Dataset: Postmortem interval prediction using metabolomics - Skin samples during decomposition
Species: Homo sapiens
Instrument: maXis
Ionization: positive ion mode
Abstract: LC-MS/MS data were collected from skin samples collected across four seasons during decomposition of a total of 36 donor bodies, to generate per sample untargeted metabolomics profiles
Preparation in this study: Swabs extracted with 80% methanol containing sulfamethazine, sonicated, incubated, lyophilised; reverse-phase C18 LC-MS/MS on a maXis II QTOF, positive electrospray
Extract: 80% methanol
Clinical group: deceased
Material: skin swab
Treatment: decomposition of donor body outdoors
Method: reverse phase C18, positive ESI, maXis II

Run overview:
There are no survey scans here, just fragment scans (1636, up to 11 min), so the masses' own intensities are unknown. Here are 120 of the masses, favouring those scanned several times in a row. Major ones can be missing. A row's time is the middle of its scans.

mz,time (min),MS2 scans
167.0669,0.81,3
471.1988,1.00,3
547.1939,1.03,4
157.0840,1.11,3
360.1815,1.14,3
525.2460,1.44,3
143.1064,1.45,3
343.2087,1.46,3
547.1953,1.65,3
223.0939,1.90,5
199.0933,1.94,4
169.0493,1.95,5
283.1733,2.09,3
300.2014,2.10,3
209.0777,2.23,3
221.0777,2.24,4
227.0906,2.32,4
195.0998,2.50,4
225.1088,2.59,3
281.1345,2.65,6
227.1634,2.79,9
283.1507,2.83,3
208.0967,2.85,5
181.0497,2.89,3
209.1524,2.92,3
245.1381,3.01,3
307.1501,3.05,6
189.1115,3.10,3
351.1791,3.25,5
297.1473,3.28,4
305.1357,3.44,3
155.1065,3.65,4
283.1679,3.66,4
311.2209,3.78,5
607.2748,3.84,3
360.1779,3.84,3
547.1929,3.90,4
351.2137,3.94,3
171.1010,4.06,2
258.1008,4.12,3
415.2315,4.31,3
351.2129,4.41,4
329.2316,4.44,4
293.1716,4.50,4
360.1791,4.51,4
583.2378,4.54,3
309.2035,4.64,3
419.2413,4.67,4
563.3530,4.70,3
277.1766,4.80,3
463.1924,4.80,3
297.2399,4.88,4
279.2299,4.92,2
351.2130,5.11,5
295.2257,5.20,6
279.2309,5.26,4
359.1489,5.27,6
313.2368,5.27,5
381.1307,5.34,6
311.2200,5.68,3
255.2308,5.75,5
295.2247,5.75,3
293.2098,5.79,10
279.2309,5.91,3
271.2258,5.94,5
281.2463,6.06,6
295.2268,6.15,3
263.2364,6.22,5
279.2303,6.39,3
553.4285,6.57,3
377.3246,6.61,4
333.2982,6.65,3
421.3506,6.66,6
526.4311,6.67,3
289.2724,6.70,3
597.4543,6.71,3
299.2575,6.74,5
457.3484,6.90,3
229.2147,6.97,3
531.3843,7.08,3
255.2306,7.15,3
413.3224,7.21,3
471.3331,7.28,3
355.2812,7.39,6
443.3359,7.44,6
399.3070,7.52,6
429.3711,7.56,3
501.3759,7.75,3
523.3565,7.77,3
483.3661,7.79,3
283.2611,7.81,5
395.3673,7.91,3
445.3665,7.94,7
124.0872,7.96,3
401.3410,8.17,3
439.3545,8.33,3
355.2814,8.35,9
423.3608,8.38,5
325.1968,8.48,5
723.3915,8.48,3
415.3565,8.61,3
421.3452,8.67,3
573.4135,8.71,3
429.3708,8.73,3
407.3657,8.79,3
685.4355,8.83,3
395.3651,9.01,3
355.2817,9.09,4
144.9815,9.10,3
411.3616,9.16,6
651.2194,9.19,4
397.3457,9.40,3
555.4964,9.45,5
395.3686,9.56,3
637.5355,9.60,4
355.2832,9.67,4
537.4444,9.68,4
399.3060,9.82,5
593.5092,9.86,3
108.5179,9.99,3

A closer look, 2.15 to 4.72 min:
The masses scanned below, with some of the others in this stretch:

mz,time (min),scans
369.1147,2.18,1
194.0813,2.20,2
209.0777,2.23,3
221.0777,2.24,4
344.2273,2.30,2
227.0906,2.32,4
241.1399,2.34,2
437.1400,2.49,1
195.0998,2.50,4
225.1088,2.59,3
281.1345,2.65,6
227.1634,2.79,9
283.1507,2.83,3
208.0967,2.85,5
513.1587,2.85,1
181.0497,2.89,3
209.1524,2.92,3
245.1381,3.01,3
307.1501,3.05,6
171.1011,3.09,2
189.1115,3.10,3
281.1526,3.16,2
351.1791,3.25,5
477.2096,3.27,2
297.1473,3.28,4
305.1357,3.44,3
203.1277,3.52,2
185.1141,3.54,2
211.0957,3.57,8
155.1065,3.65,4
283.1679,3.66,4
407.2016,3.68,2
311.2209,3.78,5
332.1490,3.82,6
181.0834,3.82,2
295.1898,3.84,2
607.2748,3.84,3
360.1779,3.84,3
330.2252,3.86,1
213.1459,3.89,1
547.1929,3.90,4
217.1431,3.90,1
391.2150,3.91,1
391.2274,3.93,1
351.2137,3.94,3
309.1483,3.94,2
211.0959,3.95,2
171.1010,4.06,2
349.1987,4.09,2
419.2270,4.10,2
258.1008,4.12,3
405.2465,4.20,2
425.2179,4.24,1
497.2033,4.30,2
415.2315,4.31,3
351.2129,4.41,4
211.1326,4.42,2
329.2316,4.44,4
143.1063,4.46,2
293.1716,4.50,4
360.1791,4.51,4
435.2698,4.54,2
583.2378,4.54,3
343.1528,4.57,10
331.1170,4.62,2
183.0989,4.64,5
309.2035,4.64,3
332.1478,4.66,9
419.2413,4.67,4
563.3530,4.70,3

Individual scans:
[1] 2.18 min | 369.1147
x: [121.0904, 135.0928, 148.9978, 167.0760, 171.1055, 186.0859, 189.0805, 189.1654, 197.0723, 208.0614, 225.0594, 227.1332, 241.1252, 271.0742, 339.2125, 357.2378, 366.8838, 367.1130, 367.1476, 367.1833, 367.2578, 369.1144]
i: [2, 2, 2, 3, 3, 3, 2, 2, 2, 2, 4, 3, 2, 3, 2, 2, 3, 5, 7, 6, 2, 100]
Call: Tentative composition C15H22NaO9+. This ion alone may not settle the call.

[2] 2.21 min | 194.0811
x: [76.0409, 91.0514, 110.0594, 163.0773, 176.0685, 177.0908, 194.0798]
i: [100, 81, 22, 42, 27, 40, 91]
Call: Composition C10H12NO3+; not identified further. This scan alone may not settle the call.

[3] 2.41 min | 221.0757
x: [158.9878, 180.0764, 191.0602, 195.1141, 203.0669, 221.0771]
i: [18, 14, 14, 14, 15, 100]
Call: Tentative composition C10H14NaO4+. This ion alone may not settle the call.

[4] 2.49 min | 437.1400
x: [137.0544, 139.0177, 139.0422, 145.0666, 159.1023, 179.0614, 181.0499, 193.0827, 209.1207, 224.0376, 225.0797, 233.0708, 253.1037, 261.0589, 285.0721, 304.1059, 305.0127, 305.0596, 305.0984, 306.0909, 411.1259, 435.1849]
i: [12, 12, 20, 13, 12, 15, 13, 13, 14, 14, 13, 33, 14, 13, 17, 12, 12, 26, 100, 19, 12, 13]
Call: Neutral losses: C5H8O4 to 305.0984. Ranked ion formulas (unconfirmed): C16H25N2O12+ 0.10. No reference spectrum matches.

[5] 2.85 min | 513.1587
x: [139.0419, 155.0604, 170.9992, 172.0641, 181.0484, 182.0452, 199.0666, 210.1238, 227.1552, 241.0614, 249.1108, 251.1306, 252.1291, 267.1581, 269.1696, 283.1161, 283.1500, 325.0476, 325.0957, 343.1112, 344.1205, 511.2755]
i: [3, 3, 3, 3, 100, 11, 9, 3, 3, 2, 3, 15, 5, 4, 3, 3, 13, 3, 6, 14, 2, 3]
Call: Ion C23H29O13+, likely [M+H]+ of C23H28O13; structure open. This scan alone may not settle the call.
Peak formulas, by exact mass:
- 181.0484 = C9H9O4+
- 251.1306 = C14H19O4+
Possible structures for C23H28O13 [M+H]+ (probability):
- COc1cc(C(=O)OCC2OC(Oc3cc(O)c(OC)c(OC)c3)C(O)C(O)C2O)cc(OC)c1O, p=0.24
- COc1cc(O)cc(OC)c1OC1OC(COC(=O)c2c(OC)cc(O)cc2OC)C(O)C(O)C1O, p=0.09
- COc1cc(C(=O)OCC2OC(Oc3c(OC)cc(O)cc3OC)C(O)C(O)C2O)cc(OC)c1O, p=0.07
- something else, p=0.60

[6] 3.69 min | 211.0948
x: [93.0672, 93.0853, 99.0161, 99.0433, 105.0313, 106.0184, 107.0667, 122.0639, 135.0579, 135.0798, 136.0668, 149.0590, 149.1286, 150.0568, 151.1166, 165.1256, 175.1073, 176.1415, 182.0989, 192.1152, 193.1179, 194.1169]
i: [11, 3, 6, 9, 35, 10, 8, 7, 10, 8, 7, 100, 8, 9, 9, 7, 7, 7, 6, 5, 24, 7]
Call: Ion C11H15O4+, likely [M+H]+ of C11H14O4; structure open. This scan alone may not settle the call.
Peak formulas, by exact mass:
- 99.0433 = C5H7O2+
- 135.0798 = C9H11O+
- 149.0590 = C9H9O2+
Possible structures for C11H14O4 [M+H]+ (probability):
- 2-(2-Hydroxyethoxy)ethyl benzoate, O=C(OCCOCCO)c1ccccc1, p=0.22
- 2-(methoxymethoxy)ethyl benzoate, COCOCCOC(=O)c1ccccc1, p=0.04
- something else, p=0.74

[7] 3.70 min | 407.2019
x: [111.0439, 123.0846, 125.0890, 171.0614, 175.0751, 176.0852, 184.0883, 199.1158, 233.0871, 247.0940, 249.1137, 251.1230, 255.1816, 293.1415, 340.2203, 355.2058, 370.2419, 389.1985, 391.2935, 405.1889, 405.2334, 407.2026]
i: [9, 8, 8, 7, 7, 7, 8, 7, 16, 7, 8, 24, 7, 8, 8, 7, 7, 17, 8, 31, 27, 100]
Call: Tentative composition C20H32NaO7+. This spectrum alone may not be enough to confirm it.

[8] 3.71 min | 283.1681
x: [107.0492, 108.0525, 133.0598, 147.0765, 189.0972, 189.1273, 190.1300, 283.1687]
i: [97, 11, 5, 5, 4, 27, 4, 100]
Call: Tentative composition C19H23O2+. This scan alone may not settle the call.
Peak formulas, by exact mass:
- 107.0492 = C7H7O+
- 189.1273 = C13H17O+
- 283.1687 = C19H23O2+ (precursor)

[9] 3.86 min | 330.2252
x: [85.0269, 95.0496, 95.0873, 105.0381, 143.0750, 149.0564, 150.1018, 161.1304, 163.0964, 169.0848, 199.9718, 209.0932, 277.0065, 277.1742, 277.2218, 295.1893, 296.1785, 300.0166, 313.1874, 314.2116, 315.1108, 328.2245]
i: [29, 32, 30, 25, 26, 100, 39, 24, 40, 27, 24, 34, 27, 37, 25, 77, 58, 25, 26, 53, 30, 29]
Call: Neutral losses: H2O + NH3 to 295.1893. Fragments with one fitting formula: 95.0873 C7H11+. Formula: undetermined. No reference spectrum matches.

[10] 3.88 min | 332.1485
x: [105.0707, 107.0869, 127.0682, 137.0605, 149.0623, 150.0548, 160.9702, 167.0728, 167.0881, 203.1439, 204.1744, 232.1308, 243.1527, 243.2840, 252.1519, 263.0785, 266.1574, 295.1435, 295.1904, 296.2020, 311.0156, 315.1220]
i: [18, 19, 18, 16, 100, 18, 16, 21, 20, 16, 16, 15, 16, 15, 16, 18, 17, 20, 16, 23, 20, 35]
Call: Tentative composition C18H22NO5+. This scan alone may not settle the call. Some main peaks are unassigned, so the spectrum may be mixed.

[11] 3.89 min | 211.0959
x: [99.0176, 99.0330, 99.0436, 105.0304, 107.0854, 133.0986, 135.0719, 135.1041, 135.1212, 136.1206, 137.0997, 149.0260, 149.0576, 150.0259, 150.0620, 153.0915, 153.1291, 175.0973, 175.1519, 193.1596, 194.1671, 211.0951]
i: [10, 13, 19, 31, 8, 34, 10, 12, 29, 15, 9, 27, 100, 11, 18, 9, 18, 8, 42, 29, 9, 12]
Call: Tentative composition C11H15O4+. This scan alone may not settle the call. Some main peaks are unassigned, so the spectrum may be mixed.

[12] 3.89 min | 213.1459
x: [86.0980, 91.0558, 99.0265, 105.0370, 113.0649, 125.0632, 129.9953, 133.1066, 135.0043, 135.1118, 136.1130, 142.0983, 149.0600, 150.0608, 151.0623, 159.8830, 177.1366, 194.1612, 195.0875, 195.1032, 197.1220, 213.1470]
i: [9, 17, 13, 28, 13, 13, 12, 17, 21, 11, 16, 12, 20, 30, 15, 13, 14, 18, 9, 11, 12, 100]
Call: Fragments with one fitting formula: 136.1130 C9H14N+, 135.1118 C5H15N2O2+, 86.0980 C5H12N+. Commonly read as 86.0980 (leucine or isoleucine immonium), though other structures fit. Formula: undetermined. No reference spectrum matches.

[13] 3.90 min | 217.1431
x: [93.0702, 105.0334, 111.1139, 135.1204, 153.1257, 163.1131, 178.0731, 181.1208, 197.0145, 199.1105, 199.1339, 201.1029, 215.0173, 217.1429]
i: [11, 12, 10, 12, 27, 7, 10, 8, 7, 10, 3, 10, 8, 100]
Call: Tentative composition C11H21O4+. This scan alone may not settle the call.

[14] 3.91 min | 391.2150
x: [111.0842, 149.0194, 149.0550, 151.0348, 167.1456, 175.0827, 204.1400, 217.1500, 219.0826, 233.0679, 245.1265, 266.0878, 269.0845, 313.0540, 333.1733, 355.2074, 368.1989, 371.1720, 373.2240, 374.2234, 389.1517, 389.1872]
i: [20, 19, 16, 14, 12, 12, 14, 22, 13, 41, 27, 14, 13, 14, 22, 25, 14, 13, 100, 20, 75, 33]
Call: Formula: undetermined. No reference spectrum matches.

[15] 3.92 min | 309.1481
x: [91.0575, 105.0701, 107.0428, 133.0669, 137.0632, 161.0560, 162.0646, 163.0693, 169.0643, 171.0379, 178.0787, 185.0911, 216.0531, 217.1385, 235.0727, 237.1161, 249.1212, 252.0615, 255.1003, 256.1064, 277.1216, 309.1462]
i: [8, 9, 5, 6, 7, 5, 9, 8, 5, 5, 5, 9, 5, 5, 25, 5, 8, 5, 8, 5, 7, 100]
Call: Neutral losses: CH4O to 277.1216. Formula: undetermined. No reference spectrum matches.

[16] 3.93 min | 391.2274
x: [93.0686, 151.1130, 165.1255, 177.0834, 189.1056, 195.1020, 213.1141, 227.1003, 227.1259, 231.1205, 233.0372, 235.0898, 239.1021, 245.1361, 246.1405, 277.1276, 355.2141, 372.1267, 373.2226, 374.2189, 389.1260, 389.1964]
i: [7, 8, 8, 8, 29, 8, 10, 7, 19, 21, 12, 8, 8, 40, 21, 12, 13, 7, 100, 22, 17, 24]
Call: Tentative composition C19H35O8+.
Peak formulas, by exact mass:
- 93.0686 = C7H9+
- 151.1130 = C10H15O+
- 195.1020 = C11H15O3+
- 213.1141 = C11H17O4+
- 227.1259 = C12H19O4+
- 231.1205 = C11H19O5+
- 245.1361 = C12H21O5+
- 277.1276 = C12H21O7+
- 355.2141 = C19H31O6+
- 373.2226 = C19H33O7+

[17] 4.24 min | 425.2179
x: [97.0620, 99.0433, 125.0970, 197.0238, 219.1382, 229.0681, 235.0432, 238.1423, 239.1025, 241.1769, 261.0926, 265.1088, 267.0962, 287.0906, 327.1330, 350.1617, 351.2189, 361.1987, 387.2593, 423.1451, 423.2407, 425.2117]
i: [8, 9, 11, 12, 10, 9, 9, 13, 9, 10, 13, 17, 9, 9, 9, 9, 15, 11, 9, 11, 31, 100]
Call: Neutral losses: C2H2O3 to 351.2189. Formula: undetermined. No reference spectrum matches.

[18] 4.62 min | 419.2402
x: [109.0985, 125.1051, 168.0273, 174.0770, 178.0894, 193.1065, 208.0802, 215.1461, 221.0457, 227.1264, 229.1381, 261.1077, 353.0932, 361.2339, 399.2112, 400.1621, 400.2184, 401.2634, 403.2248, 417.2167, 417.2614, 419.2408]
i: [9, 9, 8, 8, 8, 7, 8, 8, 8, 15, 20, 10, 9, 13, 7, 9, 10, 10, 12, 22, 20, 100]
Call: Tentative composition C22H36NaO6+. This spectrum alone may not be enough to confirm it.

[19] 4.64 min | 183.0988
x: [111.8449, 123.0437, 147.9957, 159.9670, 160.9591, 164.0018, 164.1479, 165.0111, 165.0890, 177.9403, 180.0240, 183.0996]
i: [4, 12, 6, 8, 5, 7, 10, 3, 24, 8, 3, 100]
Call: Tentative composition C6H11N6O+. This scan alone may not settle the call.

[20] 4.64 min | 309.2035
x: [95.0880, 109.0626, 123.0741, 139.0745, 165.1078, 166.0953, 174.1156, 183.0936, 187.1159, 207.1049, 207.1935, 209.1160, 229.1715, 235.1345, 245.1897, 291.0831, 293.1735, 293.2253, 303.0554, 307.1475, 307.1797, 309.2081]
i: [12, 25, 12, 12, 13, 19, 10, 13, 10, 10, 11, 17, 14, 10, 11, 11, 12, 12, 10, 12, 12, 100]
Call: Tentative composition C18H29O4+. This scan alone may not settle the call.

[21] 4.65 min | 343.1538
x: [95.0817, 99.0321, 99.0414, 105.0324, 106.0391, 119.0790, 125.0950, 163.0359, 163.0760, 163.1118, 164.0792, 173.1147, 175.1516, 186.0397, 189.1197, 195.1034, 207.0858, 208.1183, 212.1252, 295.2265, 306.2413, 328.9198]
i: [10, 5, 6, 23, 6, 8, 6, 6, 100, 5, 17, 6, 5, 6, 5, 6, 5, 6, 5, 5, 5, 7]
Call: [M+H]+ of C20H22O5; best candidate, uncertain: Di(propylene glycol) dibenzoate, CC(COCC(C)OC(=O)c1ccccc1)OC(=O)c1ccccc1.
Peak formulas, by exact mass:
- 105.0324 = C7H5O+
- 125.0950 = C8H13O+
- 163.0760 = C10H11O2+
- 163.1118 = C11H15O+
- 195.1034 = C11H15O3+
Possible structures for C20H22O5 [M+H]+ (probability):
- Di(propylene glycol) dibenzoate, CC(COCC(C)OC(=O)c1ccccc1)OC(=O)c1ccccc1, p=0.54
- 2-(2-benzoyloxypropoxy)propyl benzoate, CC(COC(=O)c1ccccc1)OCC(C)OC(=O)c1ccccc1, p=0.07
- 3-(3-benzoyloxypropoxy)propyl benzoate, O=C(OCCCOCCCOC(=O)c1ccccc1)c1ccccc1, p=0.05
- something else, p=0.34

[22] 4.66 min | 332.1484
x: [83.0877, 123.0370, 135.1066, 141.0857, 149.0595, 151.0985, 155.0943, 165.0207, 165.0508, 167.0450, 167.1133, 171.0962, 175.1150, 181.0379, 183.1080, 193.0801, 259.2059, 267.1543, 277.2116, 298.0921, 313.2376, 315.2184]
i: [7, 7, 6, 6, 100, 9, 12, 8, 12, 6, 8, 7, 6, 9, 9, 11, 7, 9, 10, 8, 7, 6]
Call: Tentative composition C18H22NO5+.
Peak formulas, by exact mass:
- 149.0595 = C9H9O2+

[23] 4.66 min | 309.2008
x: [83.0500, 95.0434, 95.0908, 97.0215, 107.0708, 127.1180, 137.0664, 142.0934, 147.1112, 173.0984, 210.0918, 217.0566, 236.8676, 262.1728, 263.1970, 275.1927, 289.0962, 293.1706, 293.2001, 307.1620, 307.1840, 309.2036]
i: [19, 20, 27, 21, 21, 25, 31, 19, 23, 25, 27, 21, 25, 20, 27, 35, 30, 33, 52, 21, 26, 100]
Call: Neutral losses: CH2O2 to 263.1970. Fragments with one fitting formula: 147.1112 C6H15N2O2+. Formula: undetermined. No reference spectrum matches.

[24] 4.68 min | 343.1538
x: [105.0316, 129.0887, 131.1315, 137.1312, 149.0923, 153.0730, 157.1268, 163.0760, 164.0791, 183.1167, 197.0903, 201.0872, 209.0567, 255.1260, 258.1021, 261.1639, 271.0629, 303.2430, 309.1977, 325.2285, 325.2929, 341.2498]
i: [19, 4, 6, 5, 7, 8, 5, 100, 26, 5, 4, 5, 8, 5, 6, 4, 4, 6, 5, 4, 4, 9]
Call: [M+H]+ of C20H22O5; best candidate, uncertain: Di(propylene glycol) dibenzoate, CC(COCC(C)OC(=O)c1ccccc1)OC(=O)c1ccccc1.
Peak formulas, by exact mass:
- 137.1312 = C10H17+
- 163.0760 = C10H11O2+
- 183.1167 = C14H15+
- 271.0629 = C15H11O5+
Possible structures for C20H22O5 [M+H]+ (probability):
- Di(propylene glycol) dibenzoate, CC(COCC(C)OC(=O)c1ccccc1)OC(=O)c1ccccc1, p=0.54
- 2-(2-benzoyloxypropoxy)propyl benzoate, CC(COC(=O)c1ccccc1)OCC(C)OC(=O)c1ccccc1, p=0.05
- 3-(2-benzoyloxypropoxy)propyl benzoate, CC(COCCCOC(=O)c1ccccc1)OC(=O)c1ccccc1, p=0.04
- something else, p=0.37

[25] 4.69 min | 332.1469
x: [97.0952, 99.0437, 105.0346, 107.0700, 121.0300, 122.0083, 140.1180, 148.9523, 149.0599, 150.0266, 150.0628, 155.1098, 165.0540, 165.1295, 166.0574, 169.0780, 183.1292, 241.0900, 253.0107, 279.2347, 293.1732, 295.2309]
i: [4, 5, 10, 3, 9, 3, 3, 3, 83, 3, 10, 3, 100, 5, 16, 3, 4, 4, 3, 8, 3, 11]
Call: Ion C18H22NO5+, likely [M+NH4]+ of C18H18O5; structure open. This scan alone may not settle the call.
Peak formulas, by exact mass:
- 99.0437 = C5H7O2+
- 105.0346 = C7H5O+
- 121.0300 = C7H5O2+
- 149.0599 = C9H9O2+
- 165.0540 = C9H9O3+
Possible structures for C18H18O5 [M+NH4]+ (probability):
- Diethylene glycol dibenzoate, O=C(OCCOCCOC(=O)c1ccccc1)c1ccccc1, p=0.43
- something else, p=0.57

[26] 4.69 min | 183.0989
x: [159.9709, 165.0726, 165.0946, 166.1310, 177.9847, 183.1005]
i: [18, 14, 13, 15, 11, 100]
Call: Tentative composition C10H15O3+. This scan alone may not settle the call.

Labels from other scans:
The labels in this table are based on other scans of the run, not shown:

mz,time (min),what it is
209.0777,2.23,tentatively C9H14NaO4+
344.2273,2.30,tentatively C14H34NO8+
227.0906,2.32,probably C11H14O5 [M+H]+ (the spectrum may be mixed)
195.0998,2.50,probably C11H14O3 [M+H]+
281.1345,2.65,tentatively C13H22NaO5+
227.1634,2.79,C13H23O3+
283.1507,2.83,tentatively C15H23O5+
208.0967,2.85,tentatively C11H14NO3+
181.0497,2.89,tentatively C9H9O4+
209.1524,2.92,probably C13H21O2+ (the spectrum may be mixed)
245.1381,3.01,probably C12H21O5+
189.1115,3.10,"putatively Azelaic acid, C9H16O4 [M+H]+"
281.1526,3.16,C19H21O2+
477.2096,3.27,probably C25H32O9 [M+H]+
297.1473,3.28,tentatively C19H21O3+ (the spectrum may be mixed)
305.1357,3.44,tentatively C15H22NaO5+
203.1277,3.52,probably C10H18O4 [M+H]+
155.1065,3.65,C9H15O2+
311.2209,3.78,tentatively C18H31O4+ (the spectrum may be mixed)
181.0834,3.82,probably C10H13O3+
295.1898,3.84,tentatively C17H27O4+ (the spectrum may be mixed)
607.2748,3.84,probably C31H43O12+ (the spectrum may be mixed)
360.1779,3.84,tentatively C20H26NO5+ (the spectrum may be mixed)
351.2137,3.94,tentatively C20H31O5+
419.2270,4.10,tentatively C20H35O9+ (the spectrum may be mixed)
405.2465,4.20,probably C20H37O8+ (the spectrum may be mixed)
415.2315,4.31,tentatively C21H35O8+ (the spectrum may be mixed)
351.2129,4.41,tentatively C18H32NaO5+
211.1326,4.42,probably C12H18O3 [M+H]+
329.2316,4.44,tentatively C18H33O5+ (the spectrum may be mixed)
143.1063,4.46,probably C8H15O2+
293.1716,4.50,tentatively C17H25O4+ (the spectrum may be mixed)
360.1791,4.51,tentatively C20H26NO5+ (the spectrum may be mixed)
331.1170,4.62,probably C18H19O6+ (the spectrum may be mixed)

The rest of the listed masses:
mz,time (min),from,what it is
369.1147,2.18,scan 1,tentatively C15H22NaO9+
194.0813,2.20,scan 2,probably C10H12NO3+
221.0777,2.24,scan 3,tentatively C10H14NaO4+
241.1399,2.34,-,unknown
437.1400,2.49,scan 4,unknown
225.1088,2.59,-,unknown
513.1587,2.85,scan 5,probably C23H28O13 [M+H]+
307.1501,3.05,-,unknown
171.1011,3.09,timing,probably [M+H-H2O]+ of the molecule that gives 189.1115 (putatively Azelaic acid)
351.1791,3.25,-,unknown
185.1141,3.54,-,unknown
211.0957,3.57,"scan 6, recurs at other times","probably C11H14O4 [M+H]+ (perhaps background, or a peak's tail)"
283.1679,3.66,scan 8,tentatively C19H23O2+
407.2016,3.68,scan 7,tentatively C20H32NaO7+
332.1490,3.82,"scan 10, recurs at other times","tentatively C18H22NO5+ (the spectrum may be mixed) (perhaps background, or a peak's tail)"
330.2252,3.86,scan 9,unknown
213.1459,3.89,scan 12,unknown
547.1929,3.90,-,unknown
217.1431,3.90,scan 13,tentatively C11H21O4+
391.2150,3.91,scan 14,unknown
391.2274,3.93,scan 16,tentatively C19H35O8+
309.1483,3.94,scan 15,unknown
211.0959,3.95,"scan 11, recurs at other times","tentatively C11H15O4+ (the spectrum may be mixed) (perhaps background, or a peak's tail)"
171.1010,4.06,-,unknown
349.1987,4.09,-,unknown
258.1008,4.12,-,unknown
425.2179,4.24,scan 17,unknown
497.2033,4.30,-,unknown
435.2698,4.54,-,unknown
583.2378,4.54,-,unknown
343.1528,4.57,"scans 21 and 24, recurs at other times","tentatively Di(propylene glycol) dibenzoate, C20H22O5 [M+H]+, usually a lab contaminant (perhaps background, or a peak's tail)"
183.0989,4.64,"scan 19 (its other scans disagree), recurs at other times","tentatively C6H11N6O+ (perhaps background, or a peak's tail)"
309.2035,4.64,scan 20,tentatively C18H29O4+
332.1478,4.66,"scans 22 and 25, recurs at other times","probably C18H18O5 [M+NH4]+ (perhaps background, or a peak's tail)"
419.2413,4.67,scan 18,tentatively C22H36NaO6+
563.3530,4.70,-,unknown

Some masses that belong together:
- At 3.10 min, 2 masses probably come from one molecule, putatively Azelaic acid (C9H16O4): 189.1115 [M+H]+ and 171.1011 [M+H-H2O]+.